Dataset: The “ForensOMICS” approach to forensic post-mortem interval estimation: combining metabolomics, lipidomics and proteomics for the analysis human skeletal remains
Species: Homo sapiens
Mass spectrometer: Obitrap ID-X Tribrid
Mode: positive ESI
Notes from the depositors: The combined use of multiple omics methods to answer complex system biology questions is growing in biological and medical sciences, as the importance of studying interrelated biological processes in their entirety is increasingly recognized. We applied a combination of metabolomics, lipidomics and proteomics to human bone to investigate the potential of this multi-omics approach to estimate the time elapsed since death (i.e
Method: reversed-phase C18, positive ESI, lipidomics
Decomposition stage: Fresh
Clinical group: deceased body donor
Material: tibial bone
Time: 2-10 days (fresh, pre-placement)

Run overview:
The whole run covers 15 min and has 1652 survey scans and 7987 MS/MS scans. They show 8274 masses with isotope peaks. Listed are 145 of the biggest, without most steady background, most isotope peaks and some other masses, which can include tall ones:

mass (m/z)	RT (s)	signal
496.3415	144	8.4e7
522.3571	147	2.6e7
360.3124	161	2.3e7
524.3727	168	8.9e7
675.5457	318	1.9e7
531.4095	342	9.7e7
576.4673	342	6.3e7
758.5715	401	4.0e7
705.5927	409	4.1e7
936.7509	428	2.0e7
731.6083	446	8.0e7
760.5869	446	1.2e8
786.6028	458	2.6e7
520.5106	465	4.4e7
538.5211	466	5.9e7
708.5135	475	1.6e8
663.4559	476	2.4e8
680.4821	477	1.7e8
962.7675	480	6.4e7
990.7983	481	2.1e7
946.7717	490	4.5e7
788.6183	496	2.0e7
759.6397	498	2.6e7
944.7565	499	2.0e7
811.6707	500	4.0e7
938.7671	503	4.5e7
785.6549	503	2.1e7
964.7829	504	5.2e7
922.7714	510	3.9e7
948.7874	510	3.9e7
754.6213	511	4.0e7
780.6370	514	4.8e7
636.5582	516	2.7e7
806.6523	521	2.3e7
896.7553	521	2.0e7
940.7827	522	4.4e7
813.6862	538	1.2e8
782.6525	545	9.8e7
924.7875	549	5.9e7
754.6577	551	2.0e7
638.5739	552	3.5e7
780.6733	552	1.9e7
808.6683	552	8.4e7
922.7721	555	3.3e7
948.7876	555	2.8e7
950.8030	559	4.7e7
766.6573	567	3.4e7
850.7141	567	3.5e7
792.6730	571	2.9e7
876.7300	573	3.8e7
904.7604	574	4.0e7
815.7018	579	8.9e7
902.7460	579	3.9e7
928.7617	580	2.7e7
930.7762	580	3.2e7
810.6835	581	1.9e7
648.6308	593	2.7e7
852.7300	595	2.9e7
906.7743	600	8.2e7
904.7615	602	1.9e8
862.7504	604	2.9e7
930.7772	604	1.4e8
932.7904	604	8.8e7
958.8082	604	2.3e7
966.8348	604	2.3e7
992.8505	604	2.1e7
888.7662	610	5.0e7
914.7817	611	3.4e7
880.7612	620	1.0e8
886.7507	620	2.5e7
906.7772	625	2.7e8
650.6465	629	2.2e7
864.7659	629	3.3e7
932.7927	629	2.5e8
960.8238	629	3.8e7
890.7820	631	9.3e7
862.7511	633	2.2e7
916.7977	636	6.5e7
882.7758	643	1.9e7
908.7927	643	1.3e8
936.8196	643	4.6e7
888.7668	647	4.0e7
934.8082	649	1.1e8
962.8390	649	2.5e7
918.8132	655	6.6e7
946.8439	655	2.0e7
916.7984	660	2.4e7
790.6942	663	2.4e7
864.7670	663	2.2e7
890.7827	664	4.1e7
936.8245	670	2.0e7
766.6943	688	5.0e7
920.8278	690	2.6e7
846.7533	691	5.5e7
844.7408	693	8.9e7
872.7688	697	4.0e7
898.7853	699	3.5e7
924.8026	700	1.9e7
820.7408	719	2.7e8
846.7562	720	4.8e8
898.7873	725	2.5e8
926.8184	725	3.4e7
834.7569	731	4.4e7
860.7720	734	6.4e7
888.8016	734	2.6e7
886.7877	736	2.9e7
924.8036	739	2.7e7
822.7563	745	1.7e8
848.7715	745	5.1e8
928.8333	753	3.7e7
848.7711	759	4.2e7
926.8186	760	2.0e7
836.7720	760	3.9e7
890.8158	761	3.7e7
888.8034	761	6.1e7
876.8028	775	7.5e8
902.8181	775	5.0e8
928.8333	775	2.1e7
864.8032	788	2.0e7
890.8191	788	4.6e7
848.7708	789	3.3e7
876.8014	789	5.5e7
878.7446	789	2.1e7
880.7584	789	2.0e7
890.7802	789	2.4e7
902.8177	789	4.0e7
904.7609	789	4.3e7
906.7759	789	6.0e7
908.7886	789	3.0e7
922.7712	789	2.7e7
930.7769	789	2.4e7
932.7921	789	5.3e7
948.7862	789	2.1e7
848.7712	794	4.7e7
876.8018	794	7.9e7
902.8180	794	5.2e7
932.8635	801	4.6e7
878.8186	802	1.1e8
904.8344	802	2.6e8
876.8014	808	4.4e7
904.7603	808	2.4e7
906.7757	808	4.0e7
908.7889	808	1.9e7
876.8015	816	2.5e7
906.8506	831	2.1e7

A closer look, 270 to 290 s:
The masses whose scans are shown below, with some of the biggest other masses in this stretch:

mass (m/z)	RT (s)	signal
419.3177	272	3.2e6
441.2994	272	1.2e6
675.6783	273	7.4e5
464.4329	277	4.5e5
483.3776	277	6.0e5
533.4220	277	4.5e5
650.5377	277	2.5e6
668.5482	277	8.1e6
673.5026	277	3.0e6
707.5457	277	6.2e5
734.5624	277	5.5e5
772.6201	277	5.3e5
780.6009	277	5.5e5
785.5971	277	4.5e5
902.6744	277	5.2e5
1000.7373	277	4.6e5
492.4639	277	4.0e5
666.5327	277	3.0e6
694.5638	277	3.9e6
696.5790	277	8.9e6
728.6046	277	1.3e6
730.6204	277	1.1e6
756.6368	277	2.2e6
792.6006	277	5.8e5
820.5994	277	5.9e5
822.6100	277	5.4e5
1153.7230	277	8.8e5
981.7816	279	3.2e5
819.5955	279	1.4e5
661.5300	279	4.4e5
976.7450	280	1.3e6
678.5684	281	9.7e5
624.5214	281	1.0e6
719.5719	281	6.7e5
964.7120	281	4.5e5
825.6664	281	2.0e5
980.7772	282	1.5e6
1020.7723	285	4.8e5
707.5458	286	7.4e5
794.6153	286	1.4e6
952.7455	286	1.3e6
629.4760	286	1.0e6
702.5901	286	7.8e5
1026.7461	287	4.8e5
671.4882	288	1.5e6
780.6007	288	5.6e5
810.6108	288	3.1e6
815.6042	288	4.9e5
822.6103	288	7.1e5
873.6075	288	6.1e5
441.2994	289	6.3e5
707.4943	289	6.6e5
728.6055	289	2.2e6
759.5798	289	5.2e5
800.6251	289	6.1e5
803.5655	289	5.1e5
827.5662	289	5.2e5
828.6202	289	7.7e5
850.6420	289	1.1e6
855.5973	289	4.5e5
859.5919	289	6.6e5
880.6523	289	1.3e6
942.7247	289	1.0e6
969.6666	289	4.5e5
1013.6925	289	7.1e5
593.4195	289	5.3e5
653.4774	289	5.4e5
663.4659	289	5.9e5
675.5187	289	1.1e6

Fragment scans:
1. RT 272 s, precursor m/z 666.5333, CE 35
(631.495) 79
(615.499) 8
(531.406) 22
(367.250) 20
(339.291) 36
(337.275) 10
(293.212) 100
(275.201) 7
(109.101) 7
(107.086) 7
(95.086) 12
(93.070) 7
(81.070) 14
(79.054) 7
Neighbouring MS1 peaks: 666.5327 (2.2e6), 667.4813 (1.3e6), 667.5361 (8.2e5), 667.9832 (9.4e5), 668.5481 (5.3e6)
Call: Ion C39H72NO7+, likely [M+NH4]+ of C39H68O7; structure open.
Assigned peaks: 79.054 = C6H7+; 81.070 = C6H9+; 93.070 = C7H9+; 95.086 = C7H11+; 107.086 = C8H11+; 109.101 = C8H13+; 275.201 = C18H27O2+; 293.212 = C18H29O3+; 337.275 = C21H37O3+; 339.291 = C21H39O3+; 367.250 = C21H35O5+; 631.495 = C39H67O6+

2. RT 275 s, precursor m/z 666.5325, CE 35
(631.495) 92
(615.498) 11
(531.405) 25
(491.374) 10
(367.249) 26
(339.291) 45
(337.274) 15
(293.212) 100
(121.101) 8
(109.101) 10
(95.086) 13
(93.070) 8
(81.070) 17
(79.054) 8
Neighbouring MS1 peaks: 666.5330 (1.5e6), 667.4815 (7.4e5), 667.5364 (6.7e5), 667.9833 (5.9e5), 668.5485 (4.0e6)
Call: Ion C39H72NO7+, likely [M+NH4]+ of C39H68O7; structure open.
Assigned peaks: 79.054 = C6H7+; 81.070 = C6H9+; 93.070 = C7H9+; 95.086 = C7H11+; 109.101 = C8H13+; 293.212 = C18H29O3+; 337.274 = C21H37O3+; 339.291 = C21H39O3+; 367.249 = C21H35O5+; 491.374 = C30H51O5+; 631.495 = C39H67O6+

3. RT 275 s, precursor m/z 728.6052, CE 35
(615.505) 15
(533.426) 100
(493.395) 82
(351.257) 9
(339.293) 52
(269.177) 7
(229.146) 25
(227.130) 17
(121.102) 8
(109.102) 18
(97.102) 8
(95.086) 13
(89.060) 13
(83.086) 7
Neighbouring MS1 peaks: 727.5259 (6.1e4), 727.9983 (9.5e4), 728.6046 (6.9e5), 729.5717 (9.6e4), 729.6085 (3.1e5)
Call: Best ion formula, uncertain: C42H82NO8+. The call may need more than this one scan.

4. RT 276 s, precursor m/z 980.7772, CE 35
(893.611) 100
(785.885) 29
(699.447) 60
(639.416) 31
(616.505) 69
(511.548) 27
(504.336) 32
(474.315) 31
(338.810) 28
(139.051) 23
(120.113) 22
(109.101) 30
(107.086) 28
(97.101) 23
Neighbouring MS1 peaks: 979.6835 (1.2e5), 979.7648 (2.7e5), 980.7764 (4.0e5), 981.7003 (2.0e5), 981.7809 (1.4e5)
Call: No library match. No formula scored well. Low-mass fragments fit 120.113 C4H14N3O+, 109.101 C8H13+, 107.086 C8H11+, 97.101 C7H13+.

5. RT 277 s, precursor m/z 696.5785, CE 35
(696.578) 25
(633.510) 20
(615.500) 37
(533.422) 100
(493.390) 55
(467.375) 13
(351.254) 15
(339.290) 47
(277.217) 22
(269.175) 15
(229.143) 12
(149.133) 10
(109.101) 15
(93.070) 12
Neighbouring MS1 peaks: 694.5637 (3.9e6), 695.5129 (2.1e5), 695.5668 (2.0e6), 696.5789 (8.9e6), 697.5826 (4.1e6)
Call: Best ion formula, uncertain: C41H78NO7+. A better scan would help confirm this.
Assigned peaks: 93.070 = C7H9+; 109.101 = C8H13+; 149.133 = C11H17+; 229.143 = C12H21O4+; 269.175 = C15H25O4+; 277.217 = C18H29O2+; 339.290 = C21H39O3+; 351.254 = C21H35O4+; 467.375 = C28H51O5+; 493.390 = C30H53O5+; 615.500 = C39H67O5+; 633.510 = C39H69O6+; 696.578 = C41H78NO7+ (precursor)

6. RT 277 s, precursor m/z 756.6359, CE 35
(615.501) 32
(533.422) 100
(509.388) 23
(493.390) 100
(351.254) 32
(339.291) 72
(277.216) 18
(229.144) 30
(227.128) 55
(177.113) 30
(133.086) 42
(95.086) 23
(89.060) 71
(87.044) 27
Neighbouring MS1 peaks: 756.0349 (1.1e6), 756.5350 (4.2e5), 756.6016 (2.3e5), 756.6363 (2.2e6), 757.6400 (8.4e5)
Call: Best ion formula, uncertain: C44H86NO8+. A better scan would help confirm this.
Assigned peaks: 87.044 = C4H7O2+; 95.086 = C7H11+; 227.128 = C12H19O4+; 229.144 = C12H21O4+; 277.216 = C18H29O2+; 339.291 = C21H39O3+; 351.254 = C21H35O4+

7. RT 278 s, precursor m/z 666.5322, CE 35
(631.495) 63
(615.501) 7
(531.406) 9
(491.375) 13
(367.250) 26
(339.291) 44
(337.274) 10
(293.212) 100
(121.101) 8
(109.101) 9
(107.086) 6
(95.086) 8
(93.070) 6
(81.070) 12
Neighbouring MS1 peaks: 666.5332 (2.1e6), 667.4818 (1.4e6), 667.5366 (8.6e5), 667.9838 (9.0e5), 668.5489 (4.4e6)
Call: Ion C39H72NO7+, likely [M+NH4]+ of C39H68O7; structure open.
Assigned peaks: 81.070 = C6H9+; 93.070 = C7H9+; 95.086 = C7H11+; 107.086 = C8H11+; 109.101 = C8H13+; 293.212 = C18H29O3+; 337.274 = C21H37O3+; 339.291 = C21H39O3+; 367.250 = C21H35O5+; 491.375 = C30H51O5+; 631.495 = C39H67O6+

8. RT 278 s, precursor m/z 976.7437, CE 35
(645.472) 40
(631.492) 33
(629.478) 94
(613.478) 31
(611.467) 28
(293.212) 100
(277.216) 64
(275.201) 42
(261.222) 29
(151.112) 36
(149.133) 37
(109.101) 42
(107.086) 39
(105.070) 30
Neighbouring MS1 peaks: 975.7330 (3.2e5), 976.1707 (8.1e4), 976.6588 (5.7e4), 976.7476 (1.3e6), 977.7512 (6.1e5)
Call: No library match. No formula scored well. Low-mass fragments fit 151.112 C10H15O+, 149.133 C11H17+, 109.101 C8H13+, 107.086 C8H11+, 105.070 C8H9+.

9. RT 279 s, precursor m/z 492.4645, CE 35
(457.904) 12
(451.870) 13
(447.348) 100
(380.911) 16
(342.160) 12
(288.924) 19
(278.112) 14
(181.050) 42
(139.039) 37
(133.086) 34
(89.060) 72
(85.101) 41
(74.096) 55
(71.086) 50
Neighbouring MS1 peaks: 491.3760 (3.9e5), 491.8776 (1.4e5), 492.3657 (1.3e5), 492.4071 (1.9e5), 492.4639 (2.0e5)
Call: Best ion formula, uncertain: C28H62NO5+. The spectrum may be mixed.

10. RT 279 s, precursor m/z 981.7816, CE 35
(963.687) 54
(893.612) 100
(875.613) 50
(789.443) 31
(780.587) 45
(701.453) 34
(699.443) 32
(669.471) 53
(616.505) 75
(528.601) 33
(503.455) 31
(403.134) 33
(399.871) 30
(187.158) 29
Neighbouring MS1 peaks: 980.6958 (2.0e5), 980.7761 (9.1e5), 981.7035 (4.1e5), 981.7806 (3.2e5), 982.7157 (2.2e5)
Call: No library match. No formula scored well. The spectrum may be mixed.

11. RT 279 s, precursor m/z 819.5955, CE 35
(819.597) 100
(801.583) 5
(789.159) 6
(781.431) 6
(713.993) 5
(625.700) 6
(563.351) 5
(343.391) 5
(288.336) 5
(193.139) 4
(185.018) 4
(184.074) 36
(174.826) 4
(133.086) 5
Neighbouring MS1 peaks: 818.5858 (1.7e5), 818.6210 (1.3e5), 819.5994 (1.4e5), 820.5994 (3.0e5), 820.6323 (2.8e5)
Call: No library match. No formula scored well. Precursor loses H2O to 801.583. Low-mass fragments fit 133.086 C6H13O3+.

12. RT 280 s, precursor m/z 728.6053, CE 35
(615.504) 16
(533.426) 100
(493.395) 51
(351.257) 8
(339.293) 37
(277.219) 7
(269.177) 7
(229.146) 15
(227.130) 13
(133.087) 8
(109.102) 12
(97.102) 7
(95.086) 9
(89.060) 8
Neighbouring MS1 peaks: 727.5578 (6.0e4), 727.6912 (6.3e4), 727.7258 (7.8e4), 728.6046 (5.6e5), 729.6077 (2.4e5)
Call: Best ion formula, uncertain: C42H82NO8+. The call may need more than this one scan.

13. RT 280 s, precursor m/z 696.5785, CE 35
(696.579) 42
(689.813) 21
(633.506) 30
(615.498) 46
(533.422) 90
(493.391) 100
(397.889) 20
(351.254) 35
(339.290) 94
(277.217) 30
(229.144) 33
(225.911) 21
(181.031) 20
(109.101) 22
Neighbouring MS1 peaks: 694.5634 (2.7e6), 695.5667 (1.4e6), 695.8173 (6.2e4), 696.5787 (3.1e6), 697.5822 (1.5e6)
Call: Best ion formula, uncertain: C41H78NO7+. A better scan would help confirm this.
Assigned peaks: 109.101 = C8H13+; 229.144 = C12H21O4+; 277.217 = C18H29O2+; 339.290 = C21H39O3+; 351.254 = C21H35O4+; 493.391 = C30H53O5+; 615.498 = C39H67O5+; 696.579 = C41H78NO7+ (precursor)

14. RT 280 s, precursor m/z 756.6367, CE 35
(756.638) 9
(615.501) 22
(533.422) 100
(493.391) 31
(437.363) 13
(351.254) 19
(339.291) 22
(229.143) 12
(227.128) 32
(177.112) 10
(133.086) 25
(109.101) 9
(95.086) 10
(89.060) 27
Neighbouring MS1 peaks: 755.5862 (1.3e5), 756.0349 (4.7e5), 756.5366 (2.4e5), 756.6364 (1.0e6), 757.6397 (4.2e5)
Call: Best ion formula, uncertain: C44H86NO8+. A better scan would help confirm this.
Assigned peaks: 95.086 = C7H11+; 109.101 = C8H13+; 227.128 = C12H19O4+; 229.143 = C12H21O4+; 339.291 = C21H39O3+; 351.254 = C21H35O4+; 437.363 = C27H49O4+; 756.638 = C44H86NO8+ (precursor)

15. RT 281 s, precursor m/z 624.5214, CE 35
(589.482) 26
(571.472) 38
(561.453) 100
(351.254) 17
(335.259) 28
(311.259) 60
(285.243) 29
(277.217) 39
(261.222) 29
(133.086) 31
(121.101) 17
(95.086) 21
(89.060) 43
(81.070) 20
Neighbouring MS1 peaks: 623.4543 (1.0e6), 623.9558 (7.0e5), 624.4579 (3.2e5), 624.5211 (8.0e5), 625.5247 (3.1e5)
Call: Best ion formula, uncertain: C37H70NO6+. The spectrum may be mixed.
Assigned peaks: 81.070 = C6H9+; 95.086 = C7H11+; 261.222 = C18H29O+; 277.217 = C18H29O2+; 285.243 = C17H33O3+; 311.259 = C19H35O3+; 335.259 = C21H35O3+; 351.254 = C21H35O4+; 561.453 = C35H61O5+; 571.472 = C37H63O4+; 589.482 = C37H65O5+

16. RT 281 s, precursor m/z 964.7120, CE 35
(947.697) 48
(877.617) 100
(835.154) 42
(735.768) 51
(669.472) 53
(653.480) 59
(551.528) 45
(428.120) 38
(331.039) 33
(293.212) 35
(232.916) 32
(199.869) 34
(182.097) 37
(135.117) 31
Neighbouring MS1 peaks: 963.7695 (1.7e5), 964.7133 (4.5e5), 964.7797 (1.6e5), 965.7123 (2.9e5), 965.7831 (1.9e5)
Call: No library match. No formula scored well.

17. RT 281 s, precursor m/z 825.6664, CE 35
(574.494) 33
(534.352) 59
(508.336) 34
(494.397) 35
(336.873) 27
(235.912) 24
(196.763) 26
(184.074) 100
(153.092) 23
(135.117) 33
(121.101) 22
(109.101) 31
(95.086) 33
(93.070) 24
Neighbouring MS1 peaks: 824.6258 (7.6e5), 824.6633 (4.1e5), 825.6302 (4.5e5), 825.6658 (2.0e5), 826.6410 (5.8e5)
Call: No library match. No formula scored well. Low-mass fragments fit 153.092 C9H13O2+, 109.101 C8H13+, 95.086 C7H11+, 93.070 C7H9+. The spectrum may be mixed.

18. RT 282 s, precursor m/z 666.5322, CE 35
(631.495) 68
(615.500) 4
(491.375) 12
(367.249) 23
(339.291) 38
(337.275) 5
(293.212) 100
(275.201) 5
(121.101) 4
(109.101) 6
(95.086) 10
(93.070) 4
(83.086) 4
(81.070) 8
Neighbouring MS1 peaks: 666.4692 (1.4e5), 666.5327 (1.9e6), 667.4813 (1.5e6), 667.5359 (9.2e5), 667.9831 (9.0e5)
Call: Ion C39H72NO7+, likely [M+NH4]+ of C39H68O7; structure open.
Assigned peaks: 81.070 = C6H9+; 83.086 = C6H11+; 93.070 = C7H9+; 95.086 = C7H11+; 109.101 = C8H13+; 275.201 = C18H27O2+; 293.212 = C18H29O3+; 337.275 = C21H37O3+; 339.291 = C21H39O3+; 367.249 = C21H35O5+; 491.375 = C30H51O5+; 631.495 = C39H67O6+

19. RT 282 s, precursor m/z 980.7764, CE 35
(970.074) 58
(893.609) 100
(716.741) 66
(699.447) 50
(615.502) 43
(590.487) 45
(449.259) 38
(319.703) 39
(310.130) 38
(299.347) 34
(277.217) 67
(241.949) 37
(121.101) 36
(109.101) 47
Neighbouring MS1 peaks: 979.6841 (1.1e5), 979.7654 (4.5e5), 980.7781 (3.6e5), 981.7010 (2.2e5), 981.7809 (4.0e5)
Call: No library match. No formula scored well. Low-mass fragments fit 109.101 C8H13+.

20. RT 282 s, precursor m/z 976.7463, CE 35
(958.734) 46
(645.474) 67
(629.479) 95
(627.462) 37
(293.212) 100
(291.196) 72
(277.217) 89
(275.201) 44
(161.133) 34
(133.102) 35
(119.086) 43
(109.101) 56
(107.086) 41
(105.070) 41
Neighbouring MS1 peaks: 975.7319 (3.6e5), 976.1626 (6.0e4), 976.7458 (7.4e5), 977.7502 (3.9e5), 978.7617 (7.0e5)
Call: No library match. No formula scored well. Precursor loses H2O to 958.734. Low-mass fragments fit 161.133 C12H17+, 133.102 C10H13+, 119.086 C9H11+, 109.101 C8H13+, 107.086 C8H11+, 105.070 C8H9+.

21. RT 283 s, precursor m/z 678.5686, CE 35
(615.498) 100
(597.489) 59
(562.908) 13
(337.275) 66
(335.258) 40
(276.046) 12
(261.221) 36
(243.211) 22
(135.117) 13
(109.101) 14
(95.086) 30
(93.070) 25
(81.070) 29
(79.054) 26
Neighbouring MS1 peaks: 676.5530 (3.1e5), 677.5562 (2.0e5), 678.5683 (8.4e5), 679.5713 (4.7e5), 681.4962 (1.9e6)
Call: Ion C41H76NO6+, likely [M+NH4]+ of C41H72O6; structure open.
Assigned peaks: 79.054 = C6H7+; 81.070 = C6H9+; 93.070 = C7H9+; 95.086 = C7H11+; 109.101 = C8H13+; 243.211 = C18H27+; 261.221 = C18H29O+; 335.258 = C21H35O3+; 337.275 = C21H37O3+; 597.489 = C39H65O4+; 615.498 = C39H67O5+

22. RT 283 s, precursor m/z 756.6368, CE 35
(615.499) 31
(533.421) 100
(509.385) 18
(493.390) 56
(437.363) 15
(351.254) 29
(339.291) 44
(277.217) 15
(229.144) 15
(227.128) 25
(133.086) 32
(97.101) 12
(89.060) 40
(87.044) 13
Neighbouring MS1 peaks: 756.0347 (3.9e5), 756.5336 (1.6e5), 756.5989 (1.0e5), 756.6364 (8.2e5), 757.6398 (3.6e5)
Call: Best ion formula, uncertain: C44H86NO8+. A better scan would help confirm this.
Assigned peaks: 87.044 = C4H7O2+; 97.101 = C7H13+; 227.128 = C12H19O4+; 229.144 = C12H21O4+; 277.217 = C18H29O2+; 339.291 = C21H39O3+; 351.254 = C21H35O4+; 437.363 = C27H49O4+

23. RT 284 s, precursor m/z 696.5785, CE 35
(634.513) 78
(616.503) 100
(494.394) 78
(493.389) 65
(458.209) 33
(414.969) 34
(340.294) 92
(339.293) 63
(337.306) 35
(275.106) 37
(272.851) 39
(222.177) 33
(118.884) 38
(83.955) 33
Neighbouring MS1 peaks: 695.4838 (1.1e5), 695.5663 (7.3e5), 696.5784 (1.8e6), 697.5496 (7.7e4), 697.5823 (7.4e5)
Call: Best ion formula, uncertain: C41H78NO7+. A better scan would help confirm this.

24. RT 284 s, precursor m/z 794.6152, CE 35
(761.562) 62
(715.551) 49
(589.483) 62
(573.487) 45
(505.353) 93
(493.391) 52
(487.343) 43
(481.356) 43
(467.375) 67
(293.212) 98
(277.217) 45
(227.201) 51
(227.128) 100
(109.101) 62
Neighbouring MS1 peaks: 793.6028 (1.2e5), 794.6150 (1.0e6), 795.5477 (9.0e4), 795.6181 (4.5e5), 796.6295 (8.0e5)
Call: Best ion formula, uncertain: C46H84NO9+. Another ion of the same compound would help confirm this.
Assigned peaks: 109.101 = C8H13+; 227.128 = C12H19O4+; 227.201 = C14H27O2+; 277.217 = C18H29O2+; 293.212 = C18H29O3+; 467.375 = C28H51O5+; 493.391 = C30H53O5+; 505.353 = C30H49O6+; 573.487 = C37H65O4+; 589.483 = C37H65O5+; 715.551 = C44H75O7+

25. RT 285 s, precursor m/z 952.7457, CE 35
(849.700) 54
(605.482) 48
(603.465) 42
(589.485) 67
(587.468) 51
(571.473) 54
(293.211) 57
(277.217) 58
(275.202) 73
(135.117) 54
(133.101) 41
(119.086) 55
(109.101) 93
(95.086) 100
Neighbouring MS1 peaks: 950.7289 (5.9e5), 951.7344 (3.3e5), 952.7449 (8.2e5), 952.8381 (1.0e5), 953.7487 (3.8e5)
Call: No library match. No formula scored well. Low-mass fragments fit 133.101 C10H13+, 119.086 C9H11+, 109.101 C8H13+, 95.086 C7H11+.

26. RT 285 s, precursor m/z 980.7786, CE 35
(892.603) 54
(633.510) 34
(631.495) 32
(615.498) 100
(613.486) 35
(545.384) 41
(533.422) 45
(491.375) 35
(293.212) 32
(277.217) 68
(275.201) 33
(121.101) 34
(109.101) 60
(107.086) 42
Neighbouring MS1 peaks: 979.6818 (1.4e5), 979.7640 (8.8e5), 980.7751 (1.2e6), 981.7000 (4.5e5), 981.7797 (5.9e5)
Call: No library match. No formula scored well. Low-mass fragments fit 109.101 C8H13+, 107.086 C8H11+.

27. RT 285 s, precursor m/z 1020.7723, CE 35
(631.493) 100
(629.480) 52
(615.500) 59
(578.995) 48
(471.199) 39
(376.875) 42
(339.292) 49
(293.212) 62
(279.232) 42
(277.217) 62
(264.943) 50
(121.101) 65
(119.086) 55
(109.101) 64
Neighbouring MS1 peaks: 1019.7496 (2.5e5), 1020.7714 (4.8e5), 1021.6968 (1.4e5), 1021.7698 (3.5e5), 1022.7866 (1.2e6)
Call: Best ion formula, uncertain: C59H106NO12+.
Assigned peaks: 109.101 = C8H13+; 119.086 = C9H11+; 277.217 = C18H29O2+; 279.232 = C18H31O2+; 293.212 = C18H29O3+; 339.292 = C24H37N+•; 615.500 = C39H67O5+; 629.480 = C39H65O6+; 631.493 = C39H67O6+

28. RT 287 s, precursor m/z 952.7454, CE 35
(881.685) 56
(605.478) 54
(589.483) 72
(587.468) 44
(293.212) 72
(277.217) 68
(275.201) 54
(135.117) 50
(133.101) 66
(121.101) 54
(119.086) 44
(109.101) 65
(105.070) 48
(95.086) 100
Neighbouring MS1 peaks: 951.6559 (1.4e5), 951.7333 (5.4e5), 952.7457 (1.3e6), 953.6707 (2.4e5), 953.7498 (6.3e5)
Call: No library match. No formula scored well. Low-mass fragments fit 133.101 C10H13+, 119.086 C9H11+, 109.101 C8H13+, 105.070 C8H9+, 95.086 C7H11+.

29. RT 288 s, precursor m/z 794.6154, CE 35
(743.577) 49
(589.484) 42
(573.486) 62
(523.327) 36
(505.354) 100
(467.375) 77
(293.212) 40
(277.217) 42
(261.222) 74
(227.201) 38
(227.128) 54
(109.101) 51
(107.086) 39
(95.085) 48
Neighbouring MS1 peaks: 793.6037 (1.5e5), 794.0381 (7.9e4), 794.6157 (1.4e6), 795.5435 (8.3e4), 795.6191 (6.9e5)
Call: Best ion formula, uncertain: C46H84NO9+. Another ion of the same compound would help confirm this.
Assigned peaks: 95.085 = C7H11+; 107.086 = C8H11+; 109.101 = C8H13+; 227.128 = C12H19O4+; 227.201 = C14H27O2+; 261.222 = C18H29O+; 277.217 = C18H29O2+; 293.212 = C18H29O3+; 467.375 = C28H51O5+; 505.354 = C30H49O6+; 523.327 = C29H47O8+; 573.486 = C37H65O4+; 589.484 = C37H65O5+

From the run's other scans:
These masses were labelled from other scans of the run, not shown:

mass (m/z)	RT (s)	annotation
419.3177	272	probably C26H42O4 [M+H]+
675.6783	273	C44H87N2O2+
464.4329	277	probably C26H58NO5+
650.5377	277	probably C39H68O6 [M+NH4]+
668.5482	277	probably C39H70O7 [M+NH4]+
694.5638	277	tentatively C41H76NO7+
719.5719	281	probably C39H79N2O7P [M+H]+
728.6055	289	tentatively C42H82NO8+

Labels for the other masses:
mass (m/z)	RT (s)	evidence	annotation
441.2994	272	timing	probably [M+Na]+ of the molecule that gives 419.3177 (C26H42O4)
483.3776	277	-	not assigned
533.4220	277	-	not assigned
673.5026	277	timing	probably [M+Na]+ of the molecule that gives 668.5482 (C39H70O7)
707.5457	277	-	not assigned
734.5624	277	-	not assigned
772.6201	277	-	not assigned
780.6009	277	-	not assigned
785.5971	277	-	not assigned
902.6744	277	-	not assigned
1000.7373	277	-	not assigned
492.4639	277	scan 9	tentatively C28H62NO5+ (the spectrum may be mixed)
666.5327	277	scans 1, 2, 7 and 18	probably C39H68O7 [M+NH4]+
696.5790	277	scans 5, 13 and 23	tentatively C41H78NO7+
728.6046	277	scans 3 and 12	tentatively C42H82NO8+
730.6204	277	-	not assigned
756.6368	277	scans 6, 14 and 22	tentatively C44H86NO8+
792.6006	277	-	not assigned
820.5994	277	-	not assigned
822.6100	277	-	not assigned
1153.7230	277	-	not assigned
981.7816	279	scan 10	not assigned
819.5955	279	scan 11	not assigned
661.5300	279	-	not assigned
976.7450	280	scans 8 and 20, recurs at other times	not assigned (perhaps background, or a peak's tail)
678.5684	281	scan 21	probably C41H72O6 [M+NH4]+
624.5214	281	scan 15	tentatively C37H70NO6+ (the spectrum may be mixed)
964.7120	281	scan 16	not assigned
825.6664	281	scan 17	not assigned
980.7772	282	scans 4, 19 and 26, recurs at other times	not assigned (perhaps background, or a peak's tail)
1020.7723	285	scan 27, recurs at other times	tentatively C59H106NO12+ (perhaps background, or a peak's tail)
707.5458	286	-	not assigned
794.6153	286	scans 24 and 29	tentatively C46H84NO9+
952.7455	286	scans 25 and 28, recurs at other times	not assigned (perhaps background, or a peak's tail)
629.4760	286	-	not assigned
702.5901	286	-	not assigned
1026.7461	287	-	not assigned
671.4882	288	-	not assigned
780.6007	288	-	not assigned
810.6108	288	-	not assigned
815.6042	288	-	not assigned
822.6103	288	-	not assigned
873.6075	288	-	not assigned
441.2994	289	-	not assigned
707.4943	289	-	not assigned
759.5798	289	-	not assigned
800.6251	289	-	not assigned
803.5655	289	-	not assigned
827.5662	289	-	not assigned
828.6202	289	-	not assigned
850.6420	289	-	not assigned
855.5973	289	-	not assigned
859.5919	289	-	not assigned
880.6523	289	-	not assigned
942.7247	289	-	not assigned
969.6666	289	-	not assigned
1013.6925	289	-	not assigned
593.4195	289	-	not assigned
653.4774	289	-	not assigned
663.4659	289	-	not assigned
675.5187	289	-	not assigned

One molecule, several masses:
- At 272 s, 2 masses probably come from one molecule, C26H42O4: 419.3177 [M+H]+ and 441.2994 [M+Na]+.
- At 277 s, 2 masses probably come from one molecule, C39H70O7: 668.5482 [M+NH4]+ and 673.5026 [M+Na]+.